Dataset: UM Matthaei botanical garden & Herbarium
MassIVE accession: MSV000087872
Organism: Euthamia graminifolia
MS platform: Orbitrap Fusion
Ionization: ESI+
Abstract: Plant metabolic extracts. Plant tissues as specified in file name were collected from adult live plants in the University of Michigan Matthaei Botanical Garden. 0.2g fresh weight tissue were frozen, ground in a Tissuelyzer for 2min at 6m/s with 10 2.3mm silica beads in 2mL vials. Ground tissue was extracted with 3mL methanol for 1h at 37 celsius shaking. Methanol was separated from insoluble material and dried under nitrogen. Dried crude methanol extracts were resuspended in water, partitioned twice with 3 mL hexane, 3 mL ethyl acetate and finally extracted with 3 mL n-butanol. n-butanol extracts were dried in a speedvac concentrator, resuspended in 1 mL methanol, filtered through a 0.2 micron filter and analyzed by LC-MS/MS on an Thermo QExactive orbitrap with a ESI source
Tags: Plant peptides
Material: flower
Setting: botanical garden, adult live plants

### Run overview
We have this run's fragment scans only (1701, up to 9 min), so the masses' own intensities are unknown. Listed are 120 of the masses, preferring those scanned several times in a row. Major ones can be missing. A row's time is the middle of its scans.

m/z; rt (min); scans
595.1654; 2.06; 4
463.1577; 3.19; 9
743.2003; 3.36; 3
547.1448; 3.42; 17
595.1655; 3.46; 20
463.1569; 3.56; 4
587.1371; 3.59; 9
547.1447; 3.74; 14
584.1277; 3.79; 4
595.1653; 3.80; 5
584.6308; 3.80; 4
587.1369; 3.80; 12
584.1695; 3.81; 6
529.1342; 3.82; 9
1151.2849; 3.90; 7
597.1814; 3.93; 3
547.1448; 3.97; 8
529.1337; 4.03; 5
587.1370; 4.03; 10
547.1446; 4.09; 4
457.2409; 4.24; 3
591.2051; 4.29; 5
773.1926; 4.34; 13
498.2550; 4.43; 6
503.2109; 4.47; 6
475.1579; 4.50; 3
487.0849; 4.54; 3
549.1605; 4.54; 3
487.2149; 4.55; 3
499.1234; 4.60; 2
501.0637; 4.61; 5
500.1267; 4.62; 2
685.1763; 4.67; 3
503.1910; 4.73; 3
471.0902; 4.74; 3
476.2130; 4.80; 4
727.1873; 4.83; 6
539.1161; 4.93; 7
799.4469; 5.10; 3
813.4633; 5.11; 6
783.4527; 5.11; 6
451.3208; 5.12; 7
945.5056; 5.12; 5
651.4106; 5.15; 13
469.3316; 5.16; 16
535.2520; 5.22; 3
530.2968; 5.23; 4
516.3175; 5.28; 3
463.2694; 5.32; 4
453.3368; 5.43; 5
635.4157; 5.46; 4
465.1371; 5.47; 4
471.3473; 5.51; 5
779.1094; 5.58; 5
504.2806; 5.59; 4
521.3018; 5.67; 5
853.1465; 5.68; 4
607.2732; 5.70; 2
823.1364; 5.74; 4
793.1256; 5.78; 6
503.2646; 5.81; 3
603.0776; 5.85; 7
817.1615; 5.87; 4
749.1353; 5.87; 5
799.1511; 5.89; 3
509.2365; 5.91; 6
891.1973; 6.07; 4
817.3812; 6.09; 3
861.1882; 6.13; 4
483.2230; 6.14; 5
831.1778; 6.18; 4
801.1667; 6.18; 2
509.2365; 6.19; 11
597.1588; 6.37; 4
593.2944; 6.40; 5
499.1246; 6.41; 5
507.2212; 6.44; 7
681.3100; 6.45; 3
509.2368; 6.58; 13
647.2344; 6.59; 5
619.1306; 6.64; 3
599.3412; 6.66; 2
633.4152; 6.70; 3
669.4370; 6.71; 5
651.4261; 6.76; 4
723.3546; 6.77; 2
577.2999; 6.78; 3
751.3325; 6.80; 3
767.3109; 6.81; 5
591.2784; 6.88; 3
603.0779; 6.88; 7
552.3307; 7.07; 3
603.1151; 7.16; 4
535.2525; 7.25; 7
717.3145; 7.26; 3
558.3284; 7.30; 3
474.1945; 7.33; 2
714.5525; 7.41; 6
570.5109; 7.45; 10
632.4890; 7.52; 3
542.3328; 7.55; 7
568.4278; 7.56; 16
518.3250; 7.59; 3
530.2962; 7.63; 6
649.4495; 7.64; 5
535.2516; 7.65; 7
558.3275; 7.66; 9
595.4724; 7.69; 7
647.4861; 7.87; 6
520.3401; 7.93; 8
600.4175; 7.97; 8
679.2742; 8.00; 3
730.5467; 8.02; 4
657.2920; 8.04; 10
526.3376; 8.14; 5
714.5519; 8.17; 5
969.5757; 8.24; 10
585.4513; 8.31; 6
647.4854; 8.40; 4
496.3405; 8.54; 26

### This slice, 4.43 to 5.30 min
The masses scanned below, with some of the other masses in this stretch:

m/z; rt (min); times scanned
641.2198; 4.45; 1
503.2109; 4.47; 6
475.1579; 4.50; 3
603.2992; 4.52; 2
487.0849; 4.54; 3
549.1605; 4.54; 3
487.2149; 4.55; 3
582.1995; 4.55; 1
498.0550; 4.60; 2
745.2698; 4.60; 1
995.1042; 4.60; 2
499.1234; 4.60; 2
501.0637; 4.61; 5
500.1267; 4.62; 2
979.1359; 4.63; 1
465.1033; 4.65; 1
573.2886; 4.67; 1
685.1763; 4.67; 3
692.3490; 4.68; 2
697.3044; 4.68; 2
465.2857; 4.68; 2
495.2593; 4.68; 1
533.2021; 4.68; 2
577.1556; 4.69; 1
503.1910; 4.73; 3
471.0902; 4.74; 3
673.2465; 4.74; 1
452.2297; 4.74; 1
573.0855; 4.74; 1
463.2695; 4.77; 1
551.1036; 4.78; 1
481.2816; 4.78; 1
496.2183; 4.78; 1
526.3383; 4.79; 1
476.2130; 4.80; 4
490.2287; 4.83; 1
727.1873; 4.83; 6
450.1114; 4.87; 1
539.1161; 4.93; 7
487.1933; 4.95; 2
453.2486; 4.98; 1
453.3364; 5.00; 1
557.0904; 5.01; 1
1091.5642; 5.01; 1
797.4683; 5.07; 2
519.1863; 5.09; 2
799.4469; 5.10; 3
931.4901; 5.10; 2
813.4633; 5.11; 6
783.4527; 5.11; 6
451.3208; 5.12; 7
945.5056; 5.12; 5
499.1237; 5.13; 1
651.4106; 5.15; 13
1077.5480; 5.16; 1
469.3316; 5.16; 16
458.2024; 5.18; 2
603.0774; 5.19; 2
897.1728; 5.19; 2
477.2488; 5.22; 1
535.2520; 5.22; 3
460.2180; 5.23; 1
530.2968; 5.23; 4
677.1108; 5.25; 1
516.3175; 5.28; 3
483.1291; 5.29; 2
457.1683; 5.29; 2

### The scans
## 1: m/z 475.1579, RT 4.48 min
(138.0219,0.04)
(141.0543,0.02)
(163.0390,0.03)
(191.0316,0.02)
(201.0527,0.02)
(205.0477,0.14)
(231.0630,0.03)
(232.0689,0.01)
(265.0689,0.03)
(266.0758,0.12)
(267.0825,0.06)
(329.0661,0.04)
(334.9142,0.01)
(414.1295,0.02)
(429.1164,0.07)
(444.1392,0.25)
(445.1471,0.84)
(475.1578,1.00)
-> C22H28NaO10+; most likely C22H28O10 as [M+Na]+. No structure assigned. (p = 0.98).
Fragment ions:
  475.1578 C22H28NaO10+ precursor
  445.1471 C21H26NaO9+ loss of CH2O
  444.1392 C21H25NaO9+•
  429.1164 C20H22NaO9+ loss of C2H6O
  266.0758 C11H15NaO6+•
  205.0477 C9H10NaO4+

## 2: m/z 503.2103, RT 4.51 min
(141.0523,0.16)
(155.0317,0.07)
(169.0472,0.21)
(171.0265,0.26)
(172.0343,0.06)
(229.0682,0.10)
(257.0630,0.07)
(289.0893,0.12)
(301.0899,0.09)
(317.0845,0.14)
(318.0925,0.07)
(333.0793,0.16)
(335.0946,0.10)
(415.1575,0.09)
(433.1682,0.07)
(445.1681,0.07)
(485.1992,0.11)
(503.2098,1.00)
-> C21H36NaO12+; most likely C21H36O12 as [M+Na]+. No structure assigned. (p = 0.94).
Fragment ions:
  503.2098 C21H36NaO12+ precursor
  485.1992 C21H34NaO11+ loss of H2O
  445.1681 C18H30NaO11+ loss of C3H6O
  433.1682 C17H30NaO11+ loss of C4H6O
  415.1575 C17H28NaO10+ loss of C4H8O2
  335.0946 C11H20NaO10+
  333.0793 C11H18NaO10+
  317.0845 C11H18NaO9+
  301.0899 C11H18NaO8+
  289.0893 C10H18NaO8+
  257.0630 C9H14NaO7+
  229.0682 C8H14NaO6+
  171.0265 C5H8NaO5+
  169.0472 C6H10NaO4+
  155.0317 C5H8NaO4+
  141.0523 C5H10NaO3+

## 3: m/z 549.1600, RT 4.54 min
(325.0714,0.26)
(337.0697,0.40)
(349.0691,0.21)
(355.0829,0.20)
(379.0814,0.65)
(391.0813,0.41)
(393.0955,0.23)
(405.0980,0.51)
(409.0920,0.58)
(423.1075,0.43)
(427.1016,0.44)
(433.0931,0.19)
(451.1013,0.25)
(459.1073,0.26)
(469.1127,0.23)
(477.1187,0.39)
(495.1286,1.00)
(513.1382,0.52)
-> C26H29O13+; most likely C26H28O13 as [M+H]+. No structure assigned. (p = 0.98). Class: Flavonoids.
Fragment ions:
  513.1382 C26H25O11+ loss of 2 H2O
  495.1286 C26H23O10+ loss of 3 H2O
  477.1187 C26H21O9+
  469.1127 C24H21O10+
  459.1073 C26H19O8+
  451.1013 C24H19O9+
  433.0931 C24H17O8+
  427.1016 C22H19O9+
  423.1075 C23H19O8+
  405.0980 C23H17O7+
  355.0829 C19H15O7+
  325.0714 C18H13O6+

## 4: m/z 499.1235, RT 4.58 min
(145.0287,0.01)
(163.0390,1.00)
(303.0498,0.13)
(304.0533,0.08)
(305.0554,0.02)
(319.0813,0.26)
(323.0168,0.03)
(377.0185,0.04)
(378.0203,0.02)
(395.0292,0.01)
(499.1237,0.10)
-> [M+H-H2O]+ of C25H24O12: Isochlorogenic acid A, O=C(C=Cc1ccc(O)c(O)c1)OC1CC(O)(C(=O)O)CC(OC(=O)C=Cc2ccc(O)c(O)c2)C1O, or an isomer much like it. (p = 0.90). Class: Organooxygen compounds.
Fragment ions:
  499.1237 C25H23O11+ precursor
  319.0813 C16H15O7+
  303.0498 C15H11O7+
  163.0390 C9H7O3+
Ranked candidates:
  Isochlorogenic acid A, O=C(C=Cc1ccc(O)c(O)c1)OC1CC(O)(C(=O)O)CC(OC(=O)C=Cc2ccc(O)c(O)c2)C1O as [M+H-H2O]+: 0.50
  3,4-di-O-caffeoylquinic acid, O=C(C=Cc1ccc(O)c(O)c1)OC1CC(O)(C(=O)O)CC(O)C1OC(=O)C=Cc1ccc(O)c(O)c1 as [M+H-H2O]+: 0.06
  Cynarin, O=C(C=Cc1ccc(O)c(O)c1)OC1CC(OC(=O)C=Cc2ccc(O)c(O)c2)(C(=O)O)CC(O)C1O as [M+H-H2O]+: 0.06
  3,4-Dicaffeoyl-1,5-quinolactone, O=C(C=Cc1ccc(O)c(O)c1)OC1CC2(O)CC(OC2=O)C1OC(=O)C=Cc1ccc(O)c(O)c1 as [M+H]+: 0.05
  something else: 0.33

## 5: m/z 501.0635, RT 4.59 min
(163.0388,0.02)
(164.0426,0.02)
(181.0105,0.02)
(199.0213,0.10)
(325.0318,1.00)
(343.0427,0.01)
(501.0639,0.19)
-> [M+Na]+ of C21H18O13; probably Quercetin-3-O-glucuronide, O=C(O)C1OC(Oc2c(-c3ccc(O)c(O)c3)oc3cc(O)cc(O)c3c2=O)C(O)C(O)C1O or a near isomer. (p = 0.84). Class: Flavonoids.
Fragment ions:
  501.0639 C21H18NaO13+ precursor
  325.0318 C15H10NaO7+
  199.0213 C6H8NaO6+

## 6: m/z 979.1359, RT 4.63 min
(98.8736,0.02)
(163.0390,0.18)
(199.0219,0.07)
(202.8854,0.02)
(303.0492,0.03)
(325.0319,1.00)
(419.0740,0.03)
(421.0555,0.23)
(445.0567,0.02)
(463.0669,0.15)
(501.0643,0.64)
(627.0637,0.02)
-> Comes out with scan 5, and the two masses fit one molecule, C21H18O13, as [M+Na]+ there and [2M+Na]+ here. That would make the ion C42H36NaO26+.
Fragment ions:
  501.0643 C21H18NaO13+
  463.0669 C24H15O10+
  421.0555 C22H13O9+
  325.0319 C15H10NaO7+
  199.0219 C6H8NaO6+
  163.0390 C9H7O3+

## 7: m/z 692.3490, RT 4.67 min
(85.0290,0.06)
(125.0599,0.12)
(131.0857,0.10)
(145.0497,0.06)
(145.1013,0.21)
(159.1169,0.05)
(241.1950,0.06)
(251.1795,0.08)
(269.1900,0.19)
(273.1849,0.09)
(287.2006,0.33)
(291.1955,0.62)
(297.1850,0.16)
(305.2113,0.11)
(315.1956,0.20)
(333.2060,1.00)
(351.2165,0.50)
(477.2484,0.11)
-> C32H54NO15+; most likely C32H50O15 as [M+NH4]+. No structure assigned. (p = 0.99). Class: Prenol lipids.
Fragment ions:
  351.2165 C20H31O5+
  333.2060 C20H29O4+
  315.1956 C20H27O3+
  305.2113 C19H29O3+
  297.1850 C20H25O2+
  291.1955 C18H27O3+
  287.2006 C19H27O2+
  273.1849 C18H25O2+
  269.1900 C19H25O+
  251.1795 C19H23+
  241.1950 C18H25+
  159.1169 C12H15+
  145.1013 C11H13+
  145.0497 C6H9O4+
  131.0857 C10H11+
  125.0599 C7H9O2+
  85.0290 C4H5O2+

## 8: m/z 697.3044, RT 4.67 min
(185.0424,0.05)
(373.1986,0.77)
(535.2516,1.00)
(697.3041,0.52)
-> Appears at about the same time as scan 7, and the two masses fit one molecule, C32H50O15, as [M+NH4]+ there and [M+Na]+ here. So this ion is probably C32H50NaO15+.
Fragment ions:
  697.3041 C32H50NaO15+ precursor
  535.2516 C26H40NaO10+
  373.1986 C20H30NaO5+
  185.0424 C6H10NaO5+

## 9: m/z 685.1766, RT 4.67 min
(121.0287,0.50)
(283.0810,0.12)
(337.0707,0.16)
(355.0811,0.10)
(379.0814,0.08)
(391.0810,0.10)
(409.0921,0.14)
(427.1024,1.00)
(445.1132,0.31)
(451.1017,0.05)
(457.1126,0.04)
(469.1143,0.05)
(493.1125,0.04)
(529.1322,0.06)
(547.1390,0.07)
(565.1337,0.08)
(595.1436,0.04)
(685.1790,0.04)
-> C33H33O16+; most likely C33H32O16 as [M+H]+. No structure assigned. (p = 0.99). Class: Flavonoids.
Fragment ions:
  685.1790 C33H33O16+ precursor
  565.1337 C29H25O12+
  469.1143 C24H21O10+
  457.1126 C23H21O10+
  451.1017 C24H19O9+
  445.1132 C22H21O10+
  427.1024 C22H19O9+
  409.0921 C22H17O8+
  391.0810 C22H15O7+
  379.0814 C21H15O7+
  355.0811 C19H15O7+
  337.0707 C19H13O6+
  283.0810 C13H15O7+
  121.0287 C7H5O2+
Ranked candidates for C33H32O16 [M+H]+:
  O=C(OC1C(c2c(O)c(C3OCC(O)C(O)C3O)c3oc(-c4ccc(O)cc4)cc(=O)c3c2O)OC(CO)C(O)C1O)c1ccc(O)cc1 (in silico): 0.07
  O=C(OC1C(c2c(O)c(C3OCC(O)C(O)C3O)c(O)c3c(=O)cc(-c4ccc(O)cc4)oc23)OC(CO)C(O)C1O)c1ccc(O)cc1 (in silico): 0.06
  something else: 0.87

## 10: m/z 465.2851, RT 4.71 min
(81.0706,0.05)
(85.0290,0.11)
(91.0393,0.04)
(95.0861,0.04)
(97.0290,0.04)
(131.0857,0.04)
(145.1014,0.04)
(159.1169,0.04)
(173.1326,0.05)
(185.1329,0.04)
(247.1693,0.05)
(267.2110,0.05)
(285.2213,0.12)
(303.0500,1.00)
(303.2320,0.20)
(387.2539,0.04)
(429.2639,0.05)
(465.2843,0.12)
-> Best ion formula, uncertain: C26H41O7+. Much of the strong signal is not assigned to this ion.

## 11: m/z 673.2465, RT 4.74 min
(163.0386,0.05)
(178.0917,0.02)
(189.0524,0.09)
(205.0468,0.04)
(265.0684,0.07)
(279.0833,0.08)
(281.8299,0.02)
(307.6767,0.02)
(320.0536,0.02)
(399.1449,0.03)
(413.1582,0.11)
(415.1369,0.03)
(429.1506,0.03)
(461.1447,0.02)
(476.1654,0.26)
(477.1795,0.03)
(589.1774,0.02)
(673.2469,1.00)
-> C32H42NaO14+; most likely C32H42O14 as [M+Na]+. No structure assigned. (p = 0.96).
Fragment ions:
  673.2469 C32H42NaO14+ precursor
  476.1654 C22H29NaO10+•
  461.1447 C23H25O10+
  415.1369 C20H24NaO8+
  413.1582 C21H26NaO7+
  399.1449 C22H23O7+
  279.0833 C12H16NaO6+
  265.0684 C11H14NaO6+
  205.0468 C9H10NaO4+
  189.0524 C9H10NaO3+
  163.0386 C9H7O3+
Ranked candidates for C32H42O14 [M+Na]+:
  COc1cc(C(O)C(CO)Oc2c(OC)cc(C(O)C(CO)Oc3c(OC)cc(CC(O)CO)cc3OC)cc2OC)ccc1O: 0.14
  something else: 0.86

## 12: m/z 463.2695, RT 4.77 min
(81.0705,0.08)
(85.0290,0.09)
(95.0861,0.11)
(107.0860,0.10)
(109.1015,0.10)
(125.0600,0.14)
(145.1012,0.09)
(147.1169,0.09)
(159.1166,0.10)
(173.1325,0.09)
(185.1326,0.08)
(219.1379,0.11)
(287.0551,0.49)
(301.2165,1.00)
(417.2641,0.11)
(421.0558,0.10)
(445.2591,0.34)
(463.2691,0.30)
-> Ion formula C26H39O7+; adduct and structure open. (p = 0.99).
Fragment ions:
  463.2691 C26H39O7+ precursor
  445.2591 C26H37O6+ loss of H2O
  417.2641 C25H37O5+ loss of CH2O2
  301.2165 C20H29O2+
  219.1379 C14H19O2+
  185.1326 C14H17+
  173.1325 C13H17+
  159.1166 C12H15+
  147.1169 C11H15+
  145.1012 C11H13+
  125.0600 C7H9O2+
  109.1015 C8H13+
  107.0860 C8H11+
  95.0861 C7H11+
  85.0290 C4H5O2+
  81.0705 C6H9+

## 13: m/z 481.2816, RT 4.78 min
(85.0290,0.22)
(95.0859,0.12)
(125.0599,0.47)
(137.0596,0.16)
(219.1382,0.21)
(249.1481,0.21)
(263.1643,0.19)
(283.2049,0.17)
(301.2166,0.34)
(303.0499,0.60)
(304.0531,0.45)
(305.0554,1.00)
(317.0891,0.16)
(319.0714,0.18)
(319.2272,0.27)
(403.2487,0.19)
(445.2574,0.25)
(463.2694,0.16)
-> C26H41O8+; most likely C26H40O8 as [M+H]+. No structure assigned. A better scan would help confirm this. (p = 0.72).
Fragment ions:
  463.2694 C26H39O7+ loss of H2O
  445.2574 C26H37O6+ loss of 2 H2O
  403.2487 C24H35O5+ loss of C2H6O3
  319.2272 C20H31O3+
  301.2166 C20H29O2+
  283.2049 C20H27O+
  263.1643 C16H23O3+
  249.1481 C15H21O3+
  219.1382 C14H19O2+
  137.0596 C8H9O2+
  125.0599 C7H9O2+
  95.0859 C7H11+
  85.0290 C4H5O2+

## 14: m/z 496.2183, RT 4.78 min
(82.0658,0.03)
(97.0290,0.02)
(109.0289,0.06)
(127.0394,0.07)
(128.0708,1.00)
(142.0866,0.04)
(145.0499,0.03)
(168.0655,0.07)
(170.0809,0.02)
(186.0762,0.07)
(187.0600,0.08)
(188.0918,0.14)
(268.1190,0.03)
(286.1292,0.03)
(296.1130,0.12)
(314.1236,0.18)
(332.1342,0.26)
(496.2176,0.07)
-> C24H34NO10+; most likely C24H33NO10 as [M+H]+. No structure assigned. (p = 0.86).
Fragment ions:
  496.2176 C24H34NO10+ precursor
  332.1342 C14H22NO8+
  314.1236 C14H20NO7+
  296.1130 C14H18NO6+
  188.0918 C8H14NO4+
  187.0600 C8H11O5+
  186.0762 C8H12NO4+
  168.0655 C8H10NO3+
  128.0708 C6H10NO2+
  127.0394 C6H7O3+
  109.0289 C6H5O2+

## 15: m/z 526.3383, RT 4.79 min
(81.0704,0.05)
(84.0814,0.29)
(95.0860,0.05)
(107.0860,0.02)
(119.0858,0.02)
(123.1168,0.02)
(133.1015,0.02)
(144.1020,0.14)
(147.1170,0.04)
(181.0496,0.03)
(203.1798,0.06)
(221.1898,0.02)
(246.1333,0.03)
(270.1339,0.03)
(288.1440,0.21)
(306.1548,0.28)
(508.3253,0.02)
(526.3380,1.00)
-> Best ion formula, uncertain: C28H48NO8+. (p = 0.75).
Fragment ions:
  526.3380 C28H48NO8+ precursor
  306.1548 C13H24NO7+
  288.1440 C13H22NO6+
  270.1339 C13H20NO5+
  246.1333 C11H20NO5+
  221.1898 C15H25O+
  203.1798 C15H23+
  181.0496 C9H9O4+
  147.1170 C11H15+
  144.1020 C7H14NO2+
  133.1015 C10H13+
  123.1168 C9H15+
  119.0858 C9H11+
  107.0860 C8H11+
  95.0860 C7H11+
  84.0814 C5H10N+
  81.0704 C6H9+

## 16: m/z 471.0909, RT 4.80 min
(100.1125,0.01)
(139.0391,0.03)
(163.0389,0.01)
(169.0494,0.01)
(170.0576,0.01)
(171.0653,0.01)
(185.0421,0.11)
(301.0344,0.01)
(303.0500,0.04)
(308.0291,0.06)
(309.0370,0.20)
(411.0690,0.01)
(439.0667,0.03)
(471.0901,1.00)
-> Best ion formula, uncertain: C23H19O11+. A better scan would help confirm this.

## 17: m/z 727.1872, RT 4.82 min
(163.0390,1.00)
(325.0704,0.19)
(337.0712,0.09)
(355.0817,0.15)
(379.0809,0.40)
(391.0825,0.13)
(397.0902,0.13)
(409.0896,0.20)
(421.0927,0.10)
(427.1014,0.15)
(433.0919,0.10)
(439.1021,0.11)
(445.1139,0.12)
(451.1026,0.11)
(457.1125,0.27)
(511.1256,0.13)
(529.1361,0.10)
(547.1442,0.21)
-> C35H35O17+; most likely C35H34O17 as [M+H]+. No structure assigned. (p = 0.97). Class: Flavonoids.
Fragment ions:
  547.1442 C26H27O13+
  529.1361 C26H25O12+
  511.1256 C26H23O11+
  457.1125 C23H21O10+
  451.1026 C24H19O9+
  445.1139 C22H21O10+
  439.1021 C23H19O9+
  433.0919 C24H17O8+
  427.1014 C22H19O9+
  421.0927 C23H17O8+
  391.0825 C22H15O7+
  379.0809 C21H15O7+
  355.0817 C19H15O7+
  337.0712 C19H13O6+
  325.0704 C18H13O6+
  163.0390 C9H7O3+

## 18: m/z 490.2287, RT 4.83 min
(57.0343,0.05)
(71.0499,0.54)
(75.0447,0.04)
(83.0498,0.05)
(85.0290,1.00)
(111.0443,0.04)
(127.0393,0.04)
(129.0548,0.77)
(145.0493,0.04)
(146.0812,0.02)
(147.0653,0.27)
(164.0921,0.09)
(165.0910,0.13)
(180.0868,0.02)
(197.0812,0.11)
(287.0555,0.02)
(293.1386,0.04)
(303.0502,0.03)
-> Tentatively Eugenol rutinoside, C=CCc1ccc(OC2OC(COC3OC(C)C(O)C(O)C3O)C(O)C(O)C2O)c(OC)c1 or a related isomer (C22H32O11, [M+NH4]+). (p = 0.52).
Fragment ions:
  197.0812 C10H13O4+
  165.0910 C10H13O2+
  164.0921 C6H14NO4+
  147.0653 C6H11O4+
  145.0493 C6H9O4+
  129.0548 C6H9O3+
  127.0393 C6H7O3+
  85.0290 C4H5O2+
  83.0498 C5H7O+
  71.0499 C4H7O+
  57.0343 C3H5O+
Ranked candidates for C22H32O11 [M+NH4]+:
  Eugenol rutinoside, C=CCc1ccc(OC2OC(COC3OC(C)C(O)C(O)C3O)C(O)C(O)C2O)c(OC)c1: 0.35
  something else: 0.65

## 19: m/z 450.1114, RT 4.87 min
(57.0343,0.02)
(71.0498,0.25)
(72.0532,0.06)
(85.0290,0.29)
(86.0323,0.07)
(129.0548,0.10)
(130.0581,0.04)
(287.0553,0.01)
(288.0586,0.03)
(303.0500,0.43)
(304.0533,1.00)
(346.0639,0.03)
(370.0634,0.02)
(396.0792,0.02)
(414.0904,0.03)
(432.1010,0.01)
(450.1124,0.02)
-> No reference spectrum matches. Formula: undetermined. Precursor loses C6H10O4 to 304.0533. Low-mass fragments fit 129.0548 C6H9O3+, 85.0290 C4H5O2+, 71.0498 C4H7O+.

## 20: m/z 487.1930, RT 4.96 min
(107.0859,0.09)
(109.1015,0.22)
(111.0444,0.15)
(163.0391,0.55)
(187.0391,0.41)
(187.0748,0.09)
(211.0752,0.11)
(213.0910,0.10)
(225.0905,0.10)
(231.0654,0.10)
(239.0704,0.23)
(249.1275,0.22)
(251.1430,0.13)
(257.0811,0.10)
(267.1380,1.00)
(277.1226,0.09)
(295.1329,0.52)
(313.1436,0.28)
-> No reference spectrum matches. Formula: undetermined. Low-mass fragments fit 111.0444 C6H7O2+, 109.1015 C8H13+, 107.0859 C8H11+.

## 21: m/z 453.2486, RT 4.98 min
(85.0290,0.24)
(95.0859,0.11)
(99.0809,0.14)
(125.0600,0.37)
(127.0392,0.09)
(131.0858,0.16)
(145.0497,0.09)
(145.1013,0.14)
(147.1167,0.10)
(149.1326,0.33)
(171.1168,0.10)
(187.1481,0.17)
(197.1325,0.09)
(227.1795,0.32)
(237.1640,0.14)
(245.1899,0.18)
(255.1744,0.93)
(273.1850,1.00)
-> C24H37O8+; most likely C24H36O8 as [M+H]+. No structure assigned. (p = 0.72).
Fragment ions:
  273.1850 C18H25O2+
  255.1744 C18H23O+
  245.1899 C17H25O+
  237.1640 C18H21+
  227.1795 C17H23+
  197.1325 C15H17+
  187.1481 C14H19+
  171.1168 C13H15+
  149.1326 C11H17+
  147.1167 C11H15+
  145.1013 C11H13+
  145.0497 C6H9O4+
  131.0858 C10H11+
  127.0392 C6H7O3+
  125.0600 C7H9O2+
  99.0809 C6H11O+
  95.0859 C7H11+
  85.0290 C4H5O2+

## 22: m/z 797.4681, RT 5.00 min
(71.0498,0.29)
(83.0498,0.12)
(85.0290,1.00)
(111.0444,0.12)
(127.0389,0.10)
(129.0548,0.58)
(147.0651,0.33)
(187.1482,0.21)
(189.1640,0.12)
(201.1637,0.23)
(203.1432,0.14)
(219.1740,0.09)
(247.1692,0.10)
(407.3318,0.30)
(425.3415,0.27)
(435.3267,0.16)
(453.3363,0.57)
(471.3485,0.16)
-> C42H69O14+; most likely C42H68O14 as [M+H]+. No structure assigned. (p = 0.97). Class: Prenol lipids.
Fragment ions:
  471.3485 C30H47O4+
  453.3363 C30H45O3+
  435.3267 C30H43O2+
  425.3415 C29H45O2+
  407.3318 C29H43O+
  247.1692 C16H23O2+
  219.1740 C15H23O+
  203.1432 C14H19O+
  201.1637 C15H21+
  189.1640 C14H21+
  187.1482 C14H19+
  147.0651 C6H11O4+
  129.0548 C6H9O3+
  127.0389 C6H7O3+
  111.0444 C6H7O2+
  85.0290 C4H5O2+
  83.0498 C5H7O+
  71.0498 C4H7O+

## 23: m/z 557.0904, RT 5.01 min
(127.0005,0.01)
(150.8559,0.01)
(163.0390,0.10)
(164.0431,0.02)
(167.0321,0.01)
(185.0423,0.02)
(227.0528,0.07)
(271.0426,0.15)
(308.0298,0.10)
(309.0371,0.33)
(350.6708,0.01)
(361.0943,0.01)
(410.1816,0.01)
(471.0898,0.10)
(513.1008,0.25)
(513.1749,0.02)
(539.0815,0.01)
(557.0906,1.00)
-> C24H22NaO14+; most likely C24H22O14 as [M+Na]+. No structure assigned. (p = 0.98). Class: Flavonoids.
Fragment ions:
  557.0906 C24H22NaO14+ precursor
  513.1008 C23H22NaO12+ loss of CO2
  471.0898 C21H20NaO11+ loss of C3H2O3
  309.0371 C15H10NaO6+
  308.0298 C15H9NaO6+•
  271.0426 C9H12NaO8+
  227.0528 C8H12NaO6+
  185.0423 C6H10NaO5+
  163.0390 C9H7O3+
Ranked candidates for C24H22O14 [M+Na]+:
  UNII-Y21Y84KXUM, O=C(O)CC(=O)OCC1OC(Oc2c(-c3ccc(O)cc3)oc3cc(O)cc(O)c3c2=O)C(O)C(O)C1O: 0.49
  O=C(O)CC(=O)OC1C(O)C(CO)OC(Oc2c(-c3ccc(O)cc3)oc3cc(O)cc(O)c3c2=O)C1O: 0.13
  O=C(O)CC(=O)OC1C(CO)OC(Oc2c(-c3ccc(O)cc3)oc3cc(O)cc(O)c3c2=O)C(O)C1O: 0.11
  something else: 0.27

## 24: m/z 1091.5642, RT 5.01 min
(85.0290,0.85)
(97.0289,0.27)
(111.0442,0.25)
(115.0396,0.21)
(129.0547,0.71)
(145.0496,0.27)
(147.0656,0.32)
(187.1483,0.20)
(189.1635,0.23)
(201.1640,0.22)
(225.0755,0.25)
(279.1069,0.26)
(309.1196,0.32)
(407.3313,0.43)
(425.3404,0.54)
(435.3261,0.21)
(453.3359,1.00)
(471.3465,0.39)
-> [M+H]+ of C53H86O23; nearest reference CC1OC(OC2C(OC(=O)C34CCC(C)(C)CC3C3=CCC5C6(C)CC(O)C(OC7OC(CO)C(O)C(O)C7O)C(C)(CO)C6CCC5(C)C3(C)CC4)OC(CO)C(O)C2O)C(O)C(O)C1OC1OCC(O)C(O)C1O, or a close isomer. Class: Lipids and lipid-like molecules > Prenol lipids.
Fragment ions:
  471.3465 C30H47O4+
  453.3359 C30H45O3+
  435.3261 C30H43O2+
  425.3404 C29H45O2+
  407.3313 C29H43O+
  309.1196 C12H21O9+
  279.1069 C11H19O8+
  225.0755 C11H13O5+
  201.1640 C15H21+
  187.1483 C14H19+
  147.0656 C6H11O4+
  145.0496 C6H9O4+
  129.0547 C6H9O3+
  115.0396 C5H7O3+
  111.0442 C6H7O2+
  97.0289 C5H5O2+
  85.0290 C4H5O2+

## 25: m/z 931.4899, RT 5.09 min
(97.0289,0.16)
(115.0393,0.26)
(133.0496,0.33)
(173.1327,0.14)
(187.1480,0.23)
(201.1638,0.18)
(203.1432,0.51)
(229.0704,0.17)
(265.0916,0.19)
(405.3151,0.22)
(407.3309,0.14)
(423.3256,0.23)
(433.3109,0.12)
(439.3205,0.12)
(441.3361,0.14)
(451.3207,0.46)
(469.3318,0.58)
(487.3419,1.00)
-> Tentatively CC1(C)CCC2(C(=O)OC3OCC(O)C(O)C3O)C(OC3OC(CO)C(O)C(O)C3OC3OCC(O)C(O)C3O)CC3(C)C(=CCC4C5(C)CC(O)C(O)C(C)(CO)C5CCC43C)C2C1 or a related isomer (C46H74O19, [M+H]+). (p = 0.51).
Fragment ions:
  487.3419 C30H47O5+
  469.3318 C30H45O4+
  451.3207 C30H43O3+
  441.3361 C29H45O3+
  439.3205 C29H43O3+
  433.3109 C30H41O2+
  423.3256 C29H43O2+
  407.3309 C29H43O+
  405.3151 C29H41O+
  265.0916 C10H17O8+
  229.0704 C10H13O6+
  203.1432 C14H19O+
  201.1638 C15H21+
  187.1480 C14H19+
  173.1327 C13H17+
  133.0496 C5H9O4+
  115.0393 C5H7O3+
  97.0289 C5H5O2+

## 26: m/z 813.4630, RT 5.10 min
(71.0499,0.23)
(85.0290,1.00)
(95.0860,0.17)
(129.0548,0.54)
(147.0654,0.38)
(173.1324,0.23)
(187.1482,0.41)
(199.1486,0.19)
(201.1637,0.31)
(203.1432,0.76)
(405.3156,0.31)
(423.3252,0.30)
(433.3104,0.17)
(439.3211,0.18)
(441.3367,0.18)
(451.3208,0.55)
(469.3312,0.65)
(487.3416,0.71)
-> C42H69O15+; most likely C42H68O15 as [M+H]+. No structure assigned. (p = 0.99).
Fragment ions:
  487.3416 C30H47O5+
  469.3312 C30H45O4+
  451.3208 C30H43O3+
  441.3367 C29H45O3+
  439.3211 C29H43O3+
  433.3104 C30H41O2+
  423.3252 C29H43O2+
  405.3156 C29H41O+
  203.1432 C14H19O+
  201.1637 C15H21+
  199.1486 C15H19+
  187.1482 C14H19+
  173.1324 C13H17+
  147.0654 C6H11O4+
  129.0548 C6H9O3+
  95.0860 C7H11+
  85.0290 C4H5O2+
  71.0499 C4H7O+

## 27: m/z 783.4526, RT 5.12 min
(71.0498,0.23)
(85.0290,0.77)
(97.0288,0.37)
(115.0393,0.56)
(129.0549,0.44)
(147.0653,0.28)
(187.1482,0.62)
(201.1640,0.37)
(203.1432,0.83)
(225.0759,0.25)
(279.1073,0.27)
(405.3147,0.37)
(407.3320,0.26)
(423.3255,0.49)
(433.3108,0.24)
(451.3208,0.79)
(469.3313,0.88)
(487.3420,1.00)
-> C41H67O14+; most likely C41H66O14 as [M+H]+. No structure assigned. (p = 0.98). Class: Prenol lipids.
Fragment ions:
  487.3420 C30H47O5+
  469.3313 C30H45O4+
  451.3208 C30H43O3+
  423.3255 C29H43O2+
  407.3320 C29H43O+
  405.3147 C29H41O+
  279.1073 C11H19O8+
  225.0759 C11H13O5+
  203.1432 C14H19O+
  201.1640 C15H21+
  187.1482 C14H19+
  147.0653 C6H11O4+
  129.0549 C6H9O3+
  115.0393 C5H7O3+
  97.0288 C5H5O2+
  85.0290 C4H5O2+
  71.0498 C4H7O+

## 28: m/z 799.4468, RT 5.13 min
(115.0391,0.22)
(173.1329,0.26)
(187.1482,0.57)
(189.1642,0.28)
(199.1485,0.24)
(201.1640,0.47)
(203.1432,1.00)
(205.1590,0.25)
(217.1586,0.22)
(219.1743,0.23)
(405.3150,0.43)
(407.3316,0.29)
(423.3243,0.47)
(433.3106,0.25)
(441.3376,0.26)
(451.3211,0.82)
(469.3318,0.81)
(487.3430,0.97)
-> C41H67O15+; most likely C41H66O15 as [M+H]+. No structure assigned. (p = 0.96).
Fragment ions:
  487.3430 C30H47O5+
  469.3318 C30H45O4+
  451.3211 C30H43O3+
  441.3376 C29H45O3+
  433.3106 C30H41O2+
  407.3316 C29H43O+
  405.3150 C29H41O+
  219.1743 C15H23O+
  217.1586 C15H21O+
  205.1590 C14H21O+
  203.1432 C14H19O+
  201.1640 C15H21+
  199.1485 C15H19+
  189.1642 C14H21+
  187.1482 C14H19+
  173.1329 C13H17+
  115.0391 C5H7O3+

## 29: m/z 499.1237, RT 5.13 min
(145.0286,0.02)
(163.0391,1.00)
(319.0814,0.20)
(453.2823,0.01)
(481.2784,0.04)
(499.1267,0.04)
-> Tentatively Isochlorogenic acid A, O=C(C=Cc1ccc(O)c(O)c1)OC1CC(O)(C(=O)O)CC(OC(=O)C=Cc2ccc(O)c(O)c2)C1O (C25H24O12, [M+H-H2O]+). (p = 0.51). Class: Organooxygen compounds.
Fragment ions:
  499.1267 C25H23O11+ precursor
  319.0814 C16H15O7+
  163.0391 C9H7O3+
Ranked candidates:
  Isochlorogenic acid A, O=C(C=Cc1ccc(O)c(O)c1)OC1CC(O)(C(=O)O)CC(OC(=O)C=Cc2ccc(O)c(O)c2)C1O as [M+H-H2O]+: 0.51
  3,4-di-O-caffeoylquinic acid, O=C(C=Cc1ccc(O)c(O)c1)OC1CC(O)(C(=O)O)CC(O)C1OC(=O)C=Cc1ccc(O)c(O)c1 as [M+H-H2O]+: 0.06
  Cynarin, O=C(C=Cc1ccc(O)c(O)c1)OC1CC(OC(=O)C=Cc2ccc(O)c(O)c2)(C(=O)O)CC(O)C1O as [M+H-H2O]+: 0.06
  3,4-Dicaffeoyl-1,5-quinolactone, O=C(C=Cc1ccc(O)c(O)c1)OC1CC2(O)CC(OC2=O)C1OC(=O)C=Cc1ccc(O)c(O)c1 as [M+H]+: 0.05
  something else: 0.32

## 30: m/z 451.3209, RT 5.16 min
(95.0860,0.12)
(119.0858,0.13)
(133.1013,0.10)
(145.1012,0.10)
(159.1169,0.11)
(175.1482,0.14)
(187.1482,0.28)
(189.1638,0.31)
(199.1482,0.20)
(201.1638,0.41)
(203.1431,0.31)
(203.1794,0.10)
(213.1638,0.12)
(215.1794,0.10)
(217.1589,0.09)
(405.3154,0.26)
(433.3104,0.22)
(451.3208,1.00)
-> Formula C30H42O3, ion [M+H]+. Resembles Dysolenticin B (CC(C)=CC1C=C(C2CCC3(C)C4=CCC5C(C)(C)C(=O)CCC5(C)C4CCC23C)C(=O)O1) but not peak for peak; possibly an isomer. Compound class: Prenol lipids.
Fragment ions:
  451.3208 C30H43O3+ precursor
  433.3104 C30H41O2+ loss of H2O
  405.3154 C29H41O+ loss of CH2O2
  217.1589 C15H21O+
  215.1794 C16H23+
  213.1638 C16H21+
  203.1794 C15H23+
  201.1638 C15H21+
  199.1482 C15H19+
  189.1638 C14H21+
  187.1482 C14H19+
  175.1482 C13H19+
  159.1169 C12H15+
  145.1012 C11H13+
  133.1013 C10H13+
  119.0858 C9H11+

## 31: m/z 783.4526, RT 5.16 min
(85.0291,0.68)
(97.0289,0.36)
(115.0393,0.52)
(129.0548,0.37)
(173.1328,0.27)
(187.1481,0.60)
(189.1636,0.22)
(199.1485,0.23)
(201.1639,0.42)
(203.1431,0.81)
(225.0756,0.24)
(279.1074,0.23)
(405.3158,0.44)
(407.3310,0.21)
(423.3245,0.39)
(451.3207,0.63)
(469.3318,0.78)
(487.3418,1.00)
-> C41H67O14+; most likely C41H66O14 as [M+H]+. No structure assigned. (p = 0.98). Class: Prenol lipids.
Fragment ions:
  487.3418 C30H47O5+
  469.3318 C30H45O4+
  451.3207 C30H43O3+
  407.3310 C29H43O+
  405.3158 C29H41O+
  279.1074 C11H19O8+
  225.0756 C11H13O5+
  203.1431 C14H19O+
  201.1639 C15H21+
  199.1485 C15H19+
  189.1636 C14H21+
  187.1481 C14H19+
  173.1328 C13H17+
  129.0548 C6H9O3+
  115.0393 C5H7O3+
  97.0289 C5H5O2+
  85.0291 C4H5O2+

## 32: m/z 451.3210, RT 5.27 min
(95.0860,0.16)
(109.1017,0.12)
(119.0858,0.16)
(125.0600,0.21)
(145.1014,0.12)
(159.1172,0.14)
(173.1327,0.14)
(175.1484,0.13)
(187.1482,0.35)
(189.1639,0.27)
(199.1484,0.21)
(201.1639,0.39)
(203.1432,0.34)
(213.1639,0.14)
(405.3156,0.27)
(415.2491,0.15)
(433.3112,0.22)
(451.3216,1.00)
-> Ion formula C30H43O3+; adduct and structure open. (p = 1.00). Class: Prenol lipids.
Fragment ions:
  451.3216 C30H43O3+ precursor
  433.3112 C30H41O2+ loss of H2O
  405.3156 C29H41O+ loss of CH2O2
  213.1639 C16H21+
  203.1432 C14H19O+
  201.1639 C15H21+
  199.1484 C15H19+
  189.1639 C14H21+
  187.1482 C14H19+
  175.1484 C13H19+
  173.1327 C13H17+
  159.1172 C12H15+
  145.1014 C11H13+
  125.0600 C7H9O2+
  119.0858 C9H11+
  109.1017 C8H13+
  95.0860 C7H11+

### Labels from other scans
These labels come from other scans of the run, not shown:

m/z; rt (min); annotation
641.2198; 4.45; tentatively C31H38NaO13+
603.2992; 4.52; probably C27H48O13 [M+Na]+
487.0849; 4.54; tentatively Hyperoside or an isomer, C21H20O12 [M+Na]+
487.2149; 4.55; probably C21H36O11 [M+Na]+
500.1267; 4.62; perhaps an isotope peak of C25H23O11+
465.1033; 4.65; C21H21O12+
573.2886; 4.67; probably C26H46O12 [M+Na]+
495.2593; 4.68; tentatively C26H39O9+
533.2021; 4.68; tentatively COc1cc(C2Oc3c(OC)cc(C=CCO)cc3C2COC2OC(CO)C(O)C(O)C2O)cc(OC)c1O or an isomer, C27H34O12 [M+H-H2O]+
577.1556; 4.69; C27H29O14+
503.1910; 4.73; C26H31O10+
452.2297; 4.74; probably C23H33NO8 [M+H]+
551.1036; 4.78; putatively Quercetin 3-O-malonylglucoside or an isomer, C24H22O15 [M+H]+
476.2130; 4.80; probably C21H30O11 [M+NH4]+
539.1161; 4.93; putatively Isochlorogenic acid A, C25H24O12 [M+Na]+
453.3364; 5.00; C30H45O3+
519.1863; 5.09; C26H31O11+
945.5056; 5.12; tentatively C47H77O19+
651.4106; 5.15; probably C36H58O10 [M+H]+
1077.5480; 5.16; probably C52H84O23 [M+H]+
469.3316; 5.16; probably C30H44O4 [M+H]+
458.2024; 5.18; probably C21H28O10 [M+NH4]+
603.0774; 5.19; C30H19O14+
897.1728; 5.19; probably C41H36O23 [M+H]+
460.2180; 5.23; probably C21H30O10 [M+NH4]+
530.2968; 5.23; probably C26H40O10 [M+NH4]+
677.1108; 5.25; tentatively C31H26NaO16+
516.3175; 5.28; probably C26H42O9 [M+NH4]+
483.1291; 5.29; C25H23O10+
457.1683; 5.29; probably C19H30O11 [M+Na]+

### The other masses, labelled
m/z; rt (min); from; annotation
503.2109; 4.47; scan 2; probably C21H36O12 [M+Na]+
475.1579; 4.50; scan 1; probably C22H28O10 [M+Na]+
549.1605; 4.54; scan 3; probably C26H28O13 [M+H]+
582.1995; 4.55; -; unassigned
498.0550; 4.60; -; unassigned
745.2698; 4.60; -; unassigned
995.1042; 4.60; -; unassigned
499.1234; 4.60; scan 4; Isochlorogenic acid A or an isomer, C25H24O12 [M+H-H2O]+
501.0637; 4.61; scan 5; likely Quercetin-3-O-glucuronide or an isomer, C21H18O13 [M+Na]+
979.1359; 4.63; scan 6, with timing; probably [2M+Na]+ of the molecule that gives 501.0637 (likely Quercetin-3-O-glucuronide or an isomer)
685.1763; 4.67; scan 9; probably C33H32O16 [M+H]+
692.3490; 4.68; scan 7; probably C32H50O15 [M+NH4]+
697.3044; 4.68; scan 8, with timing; probably [M+Na]+ of the molecule that gives 692.3490 (C32H50O15)
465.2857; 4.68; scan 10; tentatively C26H41O7+ (the spectrum may be mixed)
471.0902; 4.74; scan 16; tentatively C23H19O11+
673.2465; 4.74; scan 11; probably C32H42O14 [M+Na]+
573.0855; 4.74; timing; probably [M+Na]+ of the molecule that gives 551.1036 (putatively Quercetin 3-O-malonylglucoside or an isomer)
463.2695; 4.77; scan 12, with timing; probably [M+H-H2O]+ of the molecule that gives 481.2816 (C26H40O8)
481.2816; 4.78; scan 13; probably C26H40O8 [M+H]+
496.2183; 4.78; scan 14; probably C24H33NO10 [M+H]+
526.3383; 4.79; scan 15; tentatively C28H48NO8+
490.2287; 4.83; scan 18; tentatively Eugenol rutinoside or an isomer, C22H32O11 [M+NH4]+
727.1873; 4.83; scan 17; probably C35H34O17 [M+H]+
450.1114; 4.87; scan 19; unassigned
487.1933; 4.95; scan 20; unassigned
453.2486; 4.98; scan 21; probably C24H36O8 [M+H]+
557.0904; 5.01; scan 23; probably C24H22O14 [M+Na]+
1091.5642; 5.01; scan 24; tentatively CC1OC(OC2C(OC(=O)C34CCC(C)(C)CC3C3=CCC5C6(C)CC(O)C(OC7OC(CO)C(O)C(O)C7O)C(C)(CO)C6CCC5(C)C3(C)CC4)OC(CO)C(O)C2O)C(O)C(O)C1OC1OCC(O)C(O)C1O or an isomer, C53H86O23 [M+H]+
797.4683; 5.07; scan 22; probably C42H68O14 [M+H]+
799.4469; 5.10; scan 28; probably C41H66O15 [M+H]+
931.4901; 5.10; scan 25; tentatively CC1(C)CCC2(C(=O)OC3OCC(O)C(O)C3O)C(OC3OC(CO)C(O)C(O)C3OC3OCC(O)C(O)C3O)CC3(C)C(=CCC4C5(C)CC(O)C(O)C(C)(CO)C5CCC43C)C2C1 or an isomer, C46H74O19 [M+H]+
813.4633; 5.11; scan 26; probably C42H68O15 [M+H]+
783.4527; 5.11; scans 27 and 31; probably C41H66O14 [M+H]+
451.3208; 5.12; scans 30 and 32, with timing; tentatively Dysolenticin B or an isomer, C30H42O3 [M+H]+, though it may just be [M+H-H2O]+ of the molecule that gives 469.3316 (C30H44O4)
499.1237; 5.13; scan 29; tentatively Isochlorogenic acid A, C25H24O12 [M+H-H2O]+
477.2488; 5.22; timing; probably [M+H-2H2O]+ of the molecule that gives 530.2968 (C26H40O10)
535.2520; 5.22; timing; probably [M+Na]+ of the molecule that gives 530.2968 (C26H40O10)

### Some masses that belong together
- At 4.61 min, 2 masses probably come from one molecule, likely Quercetin-3-O-glucuronide or an isomer (C21H18O13): 501.0637 [M+Na]+ and 979.1359 [2M+Na]+.
- At 4.68 min, 2 masses probably come from one molecule, C32H50O15: 692.3490 [M+NH4]+ and 697.3044 [M+Na]+.
- At 4.78 min, 2 masses probably come from one molecule, putatively Quercetin 3-O-malonylglucoside or an isomer (C24H22O15): 551.1036 [M+H]+ and 573.0855 [M+Na]+.
- At 4.78 min, 2 masses probably come from one molecule, C26H40O8: 481.2816 [M+H]+ and 463.2695 [M+H-H2O]+.
- At 5.23 min, 3 masses probably come from one molecule, C26H40O10: 530.2968 [M+NH4]+, 535.2520 [M+Na]+ and 477.2488 [M+H-2H2O]+.